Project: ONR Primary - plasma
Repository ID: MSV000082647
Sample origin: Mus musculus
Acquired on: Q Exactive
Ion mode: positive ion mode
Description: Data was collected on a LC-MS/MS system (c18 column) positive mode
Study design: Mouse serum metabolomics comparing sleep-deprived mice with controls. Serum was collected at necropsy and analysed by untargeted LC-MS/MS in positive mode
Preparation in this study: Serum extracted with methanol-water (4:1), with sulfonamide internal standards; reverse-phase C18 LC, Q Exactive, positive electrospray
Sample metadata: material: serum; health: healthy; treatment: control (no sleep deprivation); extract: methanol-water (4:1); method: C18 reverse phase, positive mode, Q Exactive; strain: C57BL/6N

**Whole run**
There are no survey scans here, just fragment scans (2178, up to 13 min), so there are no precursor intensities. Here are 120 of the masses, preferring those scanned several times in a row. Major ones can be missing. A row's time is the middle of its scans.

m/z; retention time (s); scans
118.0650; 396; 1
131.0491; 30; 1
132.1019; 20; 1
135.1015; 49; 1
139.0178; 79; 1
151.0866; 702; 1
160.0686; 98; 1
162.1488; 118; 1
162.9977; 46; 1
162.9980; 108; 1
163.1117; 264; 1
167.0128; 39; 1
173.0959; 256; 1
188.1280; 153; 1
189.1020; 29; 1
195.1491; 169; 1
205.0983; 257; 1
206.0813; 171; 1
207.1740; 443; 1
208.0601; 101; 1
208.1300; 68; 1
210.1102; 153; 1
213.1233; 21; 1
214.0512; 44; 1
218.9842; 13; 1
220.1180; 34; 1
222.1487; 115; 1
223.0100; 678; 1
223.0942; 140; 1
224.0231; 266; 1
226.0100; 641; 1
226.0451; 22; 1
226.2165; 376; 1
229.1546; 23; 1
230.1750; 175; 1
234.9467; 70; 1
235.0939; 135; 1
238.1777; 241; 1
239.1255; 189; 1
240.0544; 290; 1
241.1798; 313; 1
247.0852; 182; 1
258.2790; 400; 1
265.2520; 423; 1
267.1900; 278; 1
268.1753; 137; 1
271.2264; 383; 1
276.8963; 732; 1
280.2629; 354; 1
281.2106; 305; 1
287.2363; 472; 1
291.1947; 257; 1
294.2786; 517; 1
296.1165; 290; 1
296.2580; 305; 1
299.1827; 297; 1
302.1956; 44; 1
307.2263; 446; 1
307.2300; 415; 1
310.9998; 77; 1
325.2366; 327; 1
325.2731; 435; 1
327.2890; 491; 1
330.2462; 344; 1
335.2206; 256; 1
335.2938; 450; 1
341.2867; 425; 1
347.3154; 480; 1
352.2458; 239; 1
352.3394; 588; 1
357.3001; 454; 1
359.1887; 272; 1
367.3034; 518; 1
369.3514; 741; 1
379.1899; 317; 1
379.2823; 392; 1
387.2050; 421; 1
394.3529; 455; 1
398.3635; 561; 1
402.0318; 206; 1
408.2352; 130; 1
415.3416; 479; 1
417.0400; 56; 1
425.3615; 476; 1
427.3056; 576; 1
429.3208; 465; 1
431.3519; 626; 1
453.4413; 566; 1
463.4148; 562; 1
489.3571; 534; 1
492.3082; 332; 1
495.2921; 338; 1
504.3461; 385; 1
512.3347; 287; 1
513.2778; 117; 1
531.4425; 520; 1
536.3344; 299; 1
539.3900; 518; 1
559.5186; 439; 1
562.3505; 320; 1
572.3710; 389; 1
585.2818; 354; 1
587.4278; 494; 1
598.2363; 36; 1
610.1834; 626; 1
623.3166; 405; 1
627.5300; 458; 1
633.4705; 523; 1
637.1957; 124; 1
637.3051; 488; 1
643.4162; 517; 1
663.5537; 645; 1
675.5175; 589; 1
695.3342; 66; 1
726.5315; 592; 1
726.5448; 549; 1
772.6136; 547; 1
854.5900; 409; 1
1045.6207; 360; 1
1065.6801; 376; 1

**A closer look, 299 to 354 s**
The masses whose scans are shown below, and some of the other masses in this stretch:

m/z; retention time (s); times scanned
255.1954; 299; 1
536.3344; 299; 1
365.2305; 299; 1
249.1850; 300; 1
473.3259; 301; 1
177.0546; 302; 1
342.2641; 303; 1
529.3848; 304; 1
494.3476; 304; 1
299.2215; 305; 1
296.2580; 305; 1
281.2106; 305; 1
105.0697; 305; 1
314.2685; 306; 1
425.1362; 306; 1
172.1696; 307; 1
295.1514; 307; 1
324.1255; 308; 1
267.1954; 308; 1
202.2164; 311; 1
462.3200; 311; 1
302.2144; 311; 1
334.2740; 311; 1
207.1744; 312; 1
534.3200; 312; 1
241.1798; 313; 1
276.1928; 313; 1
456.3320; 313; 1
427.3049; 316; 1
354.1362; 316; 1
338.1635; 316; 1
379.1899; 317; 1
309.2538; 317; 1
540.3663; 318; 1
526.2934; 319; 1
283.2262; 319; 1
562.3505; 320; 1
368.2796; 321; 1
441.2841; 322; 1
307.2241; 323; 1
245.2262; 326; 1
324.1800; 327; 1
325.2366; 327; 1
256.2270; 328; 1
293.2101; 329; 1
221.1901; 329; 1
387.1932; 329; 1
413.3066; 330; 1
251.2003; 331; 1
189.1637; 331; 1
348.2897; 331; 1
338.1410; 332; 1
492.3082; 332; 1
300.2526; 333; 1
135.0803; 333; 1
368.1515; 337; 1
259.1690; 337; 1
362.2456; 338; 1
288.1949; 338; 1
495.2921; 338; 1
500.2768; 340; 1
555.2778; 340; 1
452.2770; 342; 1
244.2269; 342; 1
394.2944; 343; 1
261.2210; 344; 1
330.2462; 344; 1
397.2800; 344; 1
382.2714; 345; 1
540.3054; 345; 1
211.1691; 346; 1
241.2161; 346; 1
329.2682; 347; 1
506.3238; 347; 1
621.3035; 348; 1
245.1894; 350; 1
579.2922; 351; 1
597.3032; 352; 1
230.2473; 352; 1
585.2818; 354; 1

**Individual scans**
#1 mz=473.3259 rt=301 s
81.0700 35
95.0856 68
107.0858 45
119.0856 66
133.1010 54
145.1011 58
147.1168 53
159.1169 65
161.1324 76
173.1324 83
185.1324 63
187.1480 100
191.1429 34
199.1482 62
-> Assigned ions: 187.1480 C14H19+, 173.1324 C13H17+, 161.1324 C12H17+. Likely formula C29H44O5 ([M+H]+, ion C29H45O5+).

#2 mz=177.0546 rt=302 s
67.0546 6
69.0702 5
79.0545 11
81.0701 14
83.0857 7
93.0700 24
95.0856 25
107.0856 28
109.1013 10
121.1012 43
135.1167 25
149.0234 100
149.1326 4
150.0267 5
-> Fragment formulas: 149.0234 C8H5O3+, 93.0700 C7H9+, 79.0545 C6H7+. Ion formula C10H9O3+; adduct and structure open.
Chance of each structure for C10H10O4 [M+H-H2O]+:
- Monoethyl phthalate, CCOC(=O)c1ccccc1C(=O)O (0.19)
- other (0.81)

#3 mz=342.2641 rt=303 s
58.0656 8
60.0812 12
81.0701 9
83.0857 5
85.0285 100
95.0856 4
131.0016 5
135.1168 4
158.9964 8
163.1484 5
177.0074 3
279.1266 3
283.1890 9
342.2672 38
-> Assigned product ions: 85.0285 C4H5O2+, 60.0812 C3H10N+. CAR 12:1, C19H35NO4, [M+H]+; acylcarnitine by its class-specific fragments.

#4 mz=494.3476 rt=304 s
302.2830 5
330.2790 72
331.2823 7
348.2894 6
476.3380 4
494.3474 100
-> Peaks explained: 476.3380 C28H46NO5+, 348.2894 C22H38NO2+, 330.2790 C22H36NO+, 302.2830 C21H36N+. Best formula C28H47NO6 as [M+H]+; not identified further.

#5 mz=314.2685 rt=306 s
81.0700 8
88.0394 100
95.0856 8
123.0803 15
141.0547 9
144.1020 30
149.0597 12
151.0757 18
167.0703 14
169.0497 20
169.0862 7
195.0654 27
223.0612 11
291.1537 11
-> Assigned ions: 151.0757 C9H11O2+, 144.1020 C7H14NO2+, 88.0394 C3H6NO2+. Ion formula C18H36NO3+; adduct and structure open.

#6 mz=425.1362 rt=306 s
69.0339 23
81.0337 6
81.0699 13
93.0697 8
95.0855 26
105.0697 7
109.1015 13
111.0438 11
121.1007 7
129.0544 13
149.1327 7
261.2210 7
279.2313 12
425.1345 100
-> Likely formula C22H26O6 ([M+K]+, ion C22H26KO6+). Another ion of the same compound would help confirm this.

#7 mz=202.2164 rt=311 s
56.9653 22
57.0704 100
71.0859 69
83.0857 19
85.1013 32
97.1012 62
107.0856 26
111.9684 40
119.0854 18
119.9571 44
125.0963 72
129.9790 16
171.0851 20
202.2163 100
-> Best ion formula, uncertain: C12H28NO+.

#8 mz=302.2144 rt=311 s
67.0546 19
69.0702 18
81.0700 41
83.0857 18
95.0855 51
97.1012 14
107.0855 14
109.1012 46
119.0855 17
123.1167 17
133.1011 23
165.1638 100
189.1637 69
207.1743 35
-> Best ion formula, uncertain: C16H32NO2S+.

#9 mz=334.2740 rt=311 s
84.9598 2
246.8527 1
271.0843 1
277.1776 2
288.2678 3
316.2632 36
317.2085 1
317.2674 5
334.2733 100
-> Assigned product ions: 316.2632 C21H34NO+, 288.2678 C20H34N+. Ion formula C21H36NO2+; adduct and structure open.

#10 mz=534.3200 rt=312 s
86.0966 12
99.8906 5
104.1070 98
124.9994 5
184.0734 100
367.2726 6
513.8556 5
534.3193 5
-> Probably PC 18:2, C26H48NO8P, as [M+H]+.

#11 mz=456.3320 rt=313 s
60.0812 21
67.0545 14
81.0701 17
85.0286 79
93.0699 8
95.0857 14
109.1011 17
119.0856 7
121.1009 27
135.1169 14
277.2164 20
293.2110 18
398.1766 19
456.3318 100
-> Fragment formulas: 277.2164 C18H29O2+, 121.1009 C9H13+, 85.0286 C4H5O2+, 60.0812 C3H10N+. Lipid: CAR 18:2;O2 (C25H45NO6, [M+H]+).

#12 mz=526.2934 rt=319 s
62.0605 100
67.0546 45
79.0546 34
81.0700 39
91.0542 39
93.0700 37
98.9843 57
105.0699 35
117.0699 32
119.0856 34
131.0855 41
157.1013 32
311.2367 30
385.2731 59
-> Mass differences fit C2H8NO4P to 385.2731. Assigned product ions: 131.0855 C10H11+, 98.9843 H4O4P+, 67.0546 C5H7+, 62.0605 C2H8NO+. A weak lead: LPE 22:6, C27H44NO7P, [M+H]+.

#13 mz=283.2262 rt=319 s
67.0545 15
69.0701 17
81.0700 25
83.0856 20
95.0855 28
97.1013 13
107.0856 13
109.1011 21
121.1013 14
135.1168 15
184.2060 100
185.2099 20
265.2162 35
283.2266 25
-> Mass differences fit H2O to 265.2162. Peaks explained: 265.2162 C17H29O2+, 109.1011 C8H13+, 95.0855 C7H11+, 81.0700 C6H9+. Ion formula C17H31O3+; adduct and structure open.

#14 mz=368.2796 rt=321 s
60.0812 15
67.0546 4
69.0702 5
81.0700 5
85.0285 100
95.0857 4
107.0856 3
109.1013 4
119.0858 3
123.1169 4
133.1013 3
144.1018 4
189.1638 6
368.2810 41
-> Fragments: 189.1638 C14H21+, 85.0285 C4H5O2+, 60.0812 C3H10N+. [M+H]+ of CAR 14:2, C21H37NO4 (rule-based lipid annotation).

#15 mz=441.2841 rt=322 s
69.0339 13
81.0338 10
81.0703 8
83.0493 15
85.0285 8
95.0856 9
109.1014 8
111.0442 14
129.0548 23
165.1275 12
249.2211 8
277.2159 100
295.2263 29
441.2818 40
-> Assigned ions: 295.2263 C18H31O3+, 277.2159 C18H29O2+. Formula only (level 4): ion C24H41O7+; adduct uncertain.

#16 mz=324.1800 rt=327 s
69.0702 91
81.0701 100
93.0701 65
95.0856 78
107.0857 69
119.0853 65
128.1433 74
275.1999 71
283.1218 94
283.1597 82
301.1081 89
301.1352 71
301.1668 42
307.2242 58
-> Assigned product ions: 107.0857 C8H11+, 95.0856 C7H11+, 81.0701 C6H9+, 69.0702 C5H9+. Ion formula C17H26NO5+; adduct and structure open.

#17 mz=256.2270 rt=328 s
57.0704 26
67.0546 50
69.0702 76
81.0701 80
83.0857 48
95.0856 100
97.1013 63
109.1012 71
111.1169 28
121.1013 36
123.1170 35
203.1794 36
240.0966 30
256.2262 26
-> Fragments: 109.1012 C8H13+, 95.0856 C7H11+, 81.0701 C6H9+, 69.0702 C5H9+. Ion formula C15H30NO2+; adduct and structure open.

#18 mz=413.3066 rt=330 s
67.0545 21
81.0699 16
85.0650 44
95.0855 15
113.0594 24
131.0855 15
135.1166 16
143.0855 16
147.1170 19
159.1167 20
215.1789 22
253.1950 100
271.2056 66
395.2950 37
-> Assigned product ions: 271.2056 C19H27O+, 253.1950 C19H25+. Ion formula C27H41O3+; adduct and structure open.

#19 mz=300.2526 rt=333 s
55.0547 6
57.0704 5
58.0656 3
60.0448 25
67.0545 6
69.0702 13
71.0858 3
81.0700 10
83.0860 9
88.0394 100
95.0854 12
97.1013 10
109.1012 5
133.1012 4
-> Assigned ions: 95.0854 C7H11+, 88.0394 C3H6NO2+, 69.0702 C5H9+, 60.0448 C2H6NO+. Best ion formula, uncertain: C17H34NO3+.

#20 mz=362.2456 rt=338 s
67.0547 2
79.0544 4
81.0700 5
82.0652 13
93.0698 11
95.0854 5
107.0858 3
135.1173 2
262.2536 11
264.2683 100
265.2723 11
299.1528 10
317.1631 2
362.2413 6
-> Mass differences fit H3PO4 to 264.2683. Assigned ions: 264.2683 C18H34N+, 262.2536 C18H32N+, 82.0652 C5H8N+. Probably SPBP 18:1;O2, C18H38NO5P, as [M+H-H2O]+.

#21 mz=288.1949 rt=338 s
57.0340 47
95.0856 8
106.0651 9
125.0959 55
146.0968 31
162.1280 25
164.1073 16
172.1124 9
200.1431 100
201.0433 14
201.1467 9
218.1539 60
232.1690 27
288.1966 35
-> Assigned ions: 218.1539 C14H20NO+, 200.1431 C14H18N+. Ion formula C18H26NO2+; adduct and structure open.

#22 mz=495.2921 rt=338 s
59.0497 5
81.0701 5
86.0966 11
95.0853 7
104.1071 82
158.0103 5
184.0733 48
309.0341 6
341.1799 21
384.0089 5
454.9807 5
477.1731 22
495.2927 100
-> Small ions: 104.1071 C5H14NO+, 95.0853 C7H11+, 86.0966 C5H12N+, 81.0701 C6H9+, 59.0497 C3H7O+.

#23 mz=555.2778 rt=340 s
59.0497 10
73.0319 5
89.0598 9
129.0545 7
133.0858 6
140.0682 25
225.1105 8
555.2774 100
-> Small ions: 133.0858 C6H13O3+, 129.0545 C6H9O3+, 89.0598 C4H9O2+, 59.0497 C3H7O+.

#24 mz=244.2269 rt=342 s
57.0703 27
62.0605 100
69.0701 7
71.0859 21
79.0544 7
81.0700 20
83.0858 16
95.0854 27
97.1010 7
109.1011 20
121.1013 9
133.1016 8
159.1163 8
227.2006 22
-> Assigned ions: 95.0854 C7H11+, 62.0605 C2H8NO+, 57.0703 C4H9+. [M+H]+ of NAE 12:0, C14H29NO2 (rule-based lipid annotation). The spectrum gives chain length, not branching or attachment site.

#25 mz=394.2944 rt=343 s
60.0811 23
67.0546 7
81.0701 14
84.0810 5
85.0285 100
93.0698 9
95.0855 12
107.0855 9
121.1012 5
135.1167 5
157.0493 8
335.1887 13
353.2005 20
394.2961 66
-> Fragments: 85.0285 C4H5O2+, 60.0811 C3H10N+. Ion formula C23H40NO4+; adduct and structure open. Likely class: Fatty Acyls.

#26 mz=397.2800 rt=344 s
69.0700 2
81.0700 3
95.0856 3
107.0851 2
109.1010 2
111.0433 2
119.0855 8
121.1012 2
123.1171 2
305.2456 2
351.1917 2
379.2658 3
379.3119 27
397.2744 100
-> Small ions: 119.0855 C9H11+, 109.1010 C8H13+, 107.0851 C8H11+, 95.0856 C7H11+, 81.0700 C6H9+.

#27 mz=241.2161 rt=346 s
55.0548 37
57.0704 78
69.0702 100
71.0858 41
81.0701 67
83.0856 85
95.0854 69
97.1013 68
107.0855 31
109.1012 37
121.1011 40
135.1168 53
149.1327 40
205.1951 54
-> Fragments: 83.0856 C6H11+, 69.0702 C5H9+, 57.0704 C4H9+. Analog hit: 16-hydroxypalmitic acid | O=C(O)CCCCCCCCCCCCCCCO | [M+H-H2O]+ | delta -14.0157 | -CH2. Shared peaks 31, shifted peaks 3. Ion formula C15H29O2+.

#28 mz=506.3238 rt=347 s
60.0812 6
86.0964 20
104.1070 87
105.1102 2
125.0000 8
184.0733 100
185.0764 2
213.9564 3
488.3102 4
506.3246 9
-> Fragments: 184.0733 C5H15NO4P+, 125.0000 C2H6O4P+, 104.1070 C5H14NO+, 86.0964 C5H12N+. [M+H]+ of LPC 17:2, C25H48NO7P (rule-based lipid annotation). Double-bond position and branching are not determined.

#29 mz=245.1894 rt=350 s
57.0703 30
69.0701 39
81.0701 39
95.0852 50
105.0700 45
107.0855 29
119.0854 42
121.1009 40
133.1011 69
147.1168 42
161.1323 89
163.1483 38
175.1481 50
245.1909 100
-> Ion formula C17H25O+; adduct and structure open.

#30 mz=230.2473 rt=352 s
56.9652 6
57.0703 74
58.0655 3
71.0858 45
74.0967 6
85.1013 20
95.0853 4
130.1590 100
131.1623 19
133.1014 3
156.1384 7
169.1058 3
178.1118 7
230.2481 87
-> Peaks explained: 130.1590 C8H20N+, 85.1013 C6H13+, 74.0967 C4H12N+, 71.0858 C5H11+, 57.0703 C4H9+. Ion formula C14H32NO+; adduct and structure open.

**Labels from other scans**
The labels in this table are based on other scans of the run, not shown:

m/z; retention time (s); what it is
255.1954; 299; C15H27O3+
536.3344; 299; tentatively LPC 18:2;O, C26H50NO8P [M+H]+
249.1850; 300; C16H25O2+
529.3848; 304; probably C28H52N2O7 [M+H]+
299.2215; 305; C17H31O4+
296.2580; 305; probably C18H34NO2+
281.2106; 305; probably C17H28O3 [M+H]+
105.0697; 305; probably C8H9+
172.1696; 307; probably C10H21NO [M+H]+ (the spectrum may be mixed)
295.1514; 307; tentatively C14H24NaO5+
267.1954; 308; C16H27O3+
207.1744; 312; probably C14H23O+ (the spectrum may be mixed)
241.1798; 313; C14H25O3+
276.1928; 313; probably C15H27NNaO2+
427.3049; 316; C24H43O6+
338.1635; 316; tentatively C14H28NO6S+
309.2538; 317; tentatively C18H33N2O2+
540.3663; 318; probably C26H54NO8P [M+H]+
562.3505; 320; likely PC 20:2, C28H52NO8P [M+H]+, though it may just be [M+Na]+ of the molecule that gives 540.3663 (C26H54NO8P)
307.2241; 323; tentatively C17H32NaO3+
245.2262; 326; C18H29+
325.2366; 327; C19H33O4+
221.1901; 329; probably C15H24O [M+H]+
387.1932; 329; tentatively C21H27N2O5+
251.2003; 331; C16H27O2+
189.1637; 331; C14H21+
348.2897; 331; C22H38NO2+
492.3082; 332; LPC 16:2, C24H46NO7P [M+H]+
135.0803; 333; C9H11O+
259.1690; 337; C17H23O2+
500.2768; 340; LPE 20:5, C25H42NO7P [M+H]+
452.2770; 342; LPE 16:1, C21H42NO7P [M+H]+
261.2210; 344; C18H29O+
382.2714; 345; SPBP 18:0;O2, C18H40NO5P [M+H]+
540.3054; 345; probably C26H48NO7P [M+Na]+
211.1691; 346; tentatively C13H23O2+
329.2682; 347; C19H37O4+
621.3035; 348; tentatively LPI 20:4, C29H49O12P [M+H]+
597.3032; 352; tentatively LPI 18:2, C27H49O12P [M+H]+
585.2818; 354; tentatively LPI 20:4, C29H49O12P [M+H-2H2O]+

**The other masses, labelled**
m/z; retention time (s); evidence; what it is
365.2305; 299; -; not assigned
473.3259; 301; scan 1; probably C29H44O5 [M+H]+
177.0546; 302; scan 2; C10H9O3+
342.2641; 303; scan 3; CAR 12:1, C19H35NO4 [M+H]+
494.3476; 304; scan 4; probably C28H47NO6 [M+H]+
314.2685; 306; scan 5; C18H36NO3+
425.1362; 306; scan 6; probably C22H26O6 [M+K]+
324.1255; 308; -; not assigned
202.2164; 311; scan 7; tentatively C12H28NO+
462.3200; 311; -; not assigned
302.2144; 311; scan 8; tentatively C16H32NO2S+
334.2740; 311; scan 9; C21H36NO2+
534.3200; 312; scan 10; likely PC 18:2, C26H48NO8P [M+H]+
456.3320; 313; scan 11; CAR 18:2;O2, C25H45NO6 [M+H]+
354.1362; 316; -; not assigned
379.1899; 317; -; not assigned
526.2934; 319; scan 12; tentatively LPE 22:6, C27H44NO7P [M+H]+
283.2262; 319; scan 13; C17H31O3+
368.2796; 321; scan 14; CAR 14:2, C21H37NO4 [M+H]+
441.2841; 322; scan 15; C24H41O7+
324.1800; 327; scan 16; C17H26NO5+
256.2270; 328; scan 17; C15H30NO2+
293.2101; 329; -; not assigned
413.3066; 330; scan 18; C27H41O3+
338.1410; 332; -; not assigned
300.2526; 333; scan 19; tentatively C17H34NO3+
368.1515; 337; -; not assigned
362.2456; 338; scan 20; likely SPBP 18:1;O2, C18H38NO5P [M+H-H2O]+
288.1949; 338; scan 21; C18H26NO2+
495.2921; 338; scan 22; not assigned
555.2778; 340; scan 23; not assigned
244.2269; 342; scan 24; NAE 12:0, C14H29NO2 [M+H]+
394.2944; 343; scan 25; C23H40NO4+
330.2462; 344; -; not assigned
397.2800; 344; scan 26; not assigned
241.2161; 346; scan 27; C15H29O2+
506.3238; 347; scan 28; LPC 17:2, C25H48NO7P [M+H]+
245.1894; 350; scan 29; C17H25O+
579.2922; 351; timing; probably [M+H-H2O]+ of the molecule that gives 597.3032 (tentatively LPI 18:2)
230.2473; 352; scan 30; C14H32NO+

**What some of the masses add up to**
- At 352 s, 2 masses probably come from one molecule, tentatively LPI 18:2 (C27H49O12P): 597.3032 [M+H]+ and 579.2922 [M+H-H2O]+.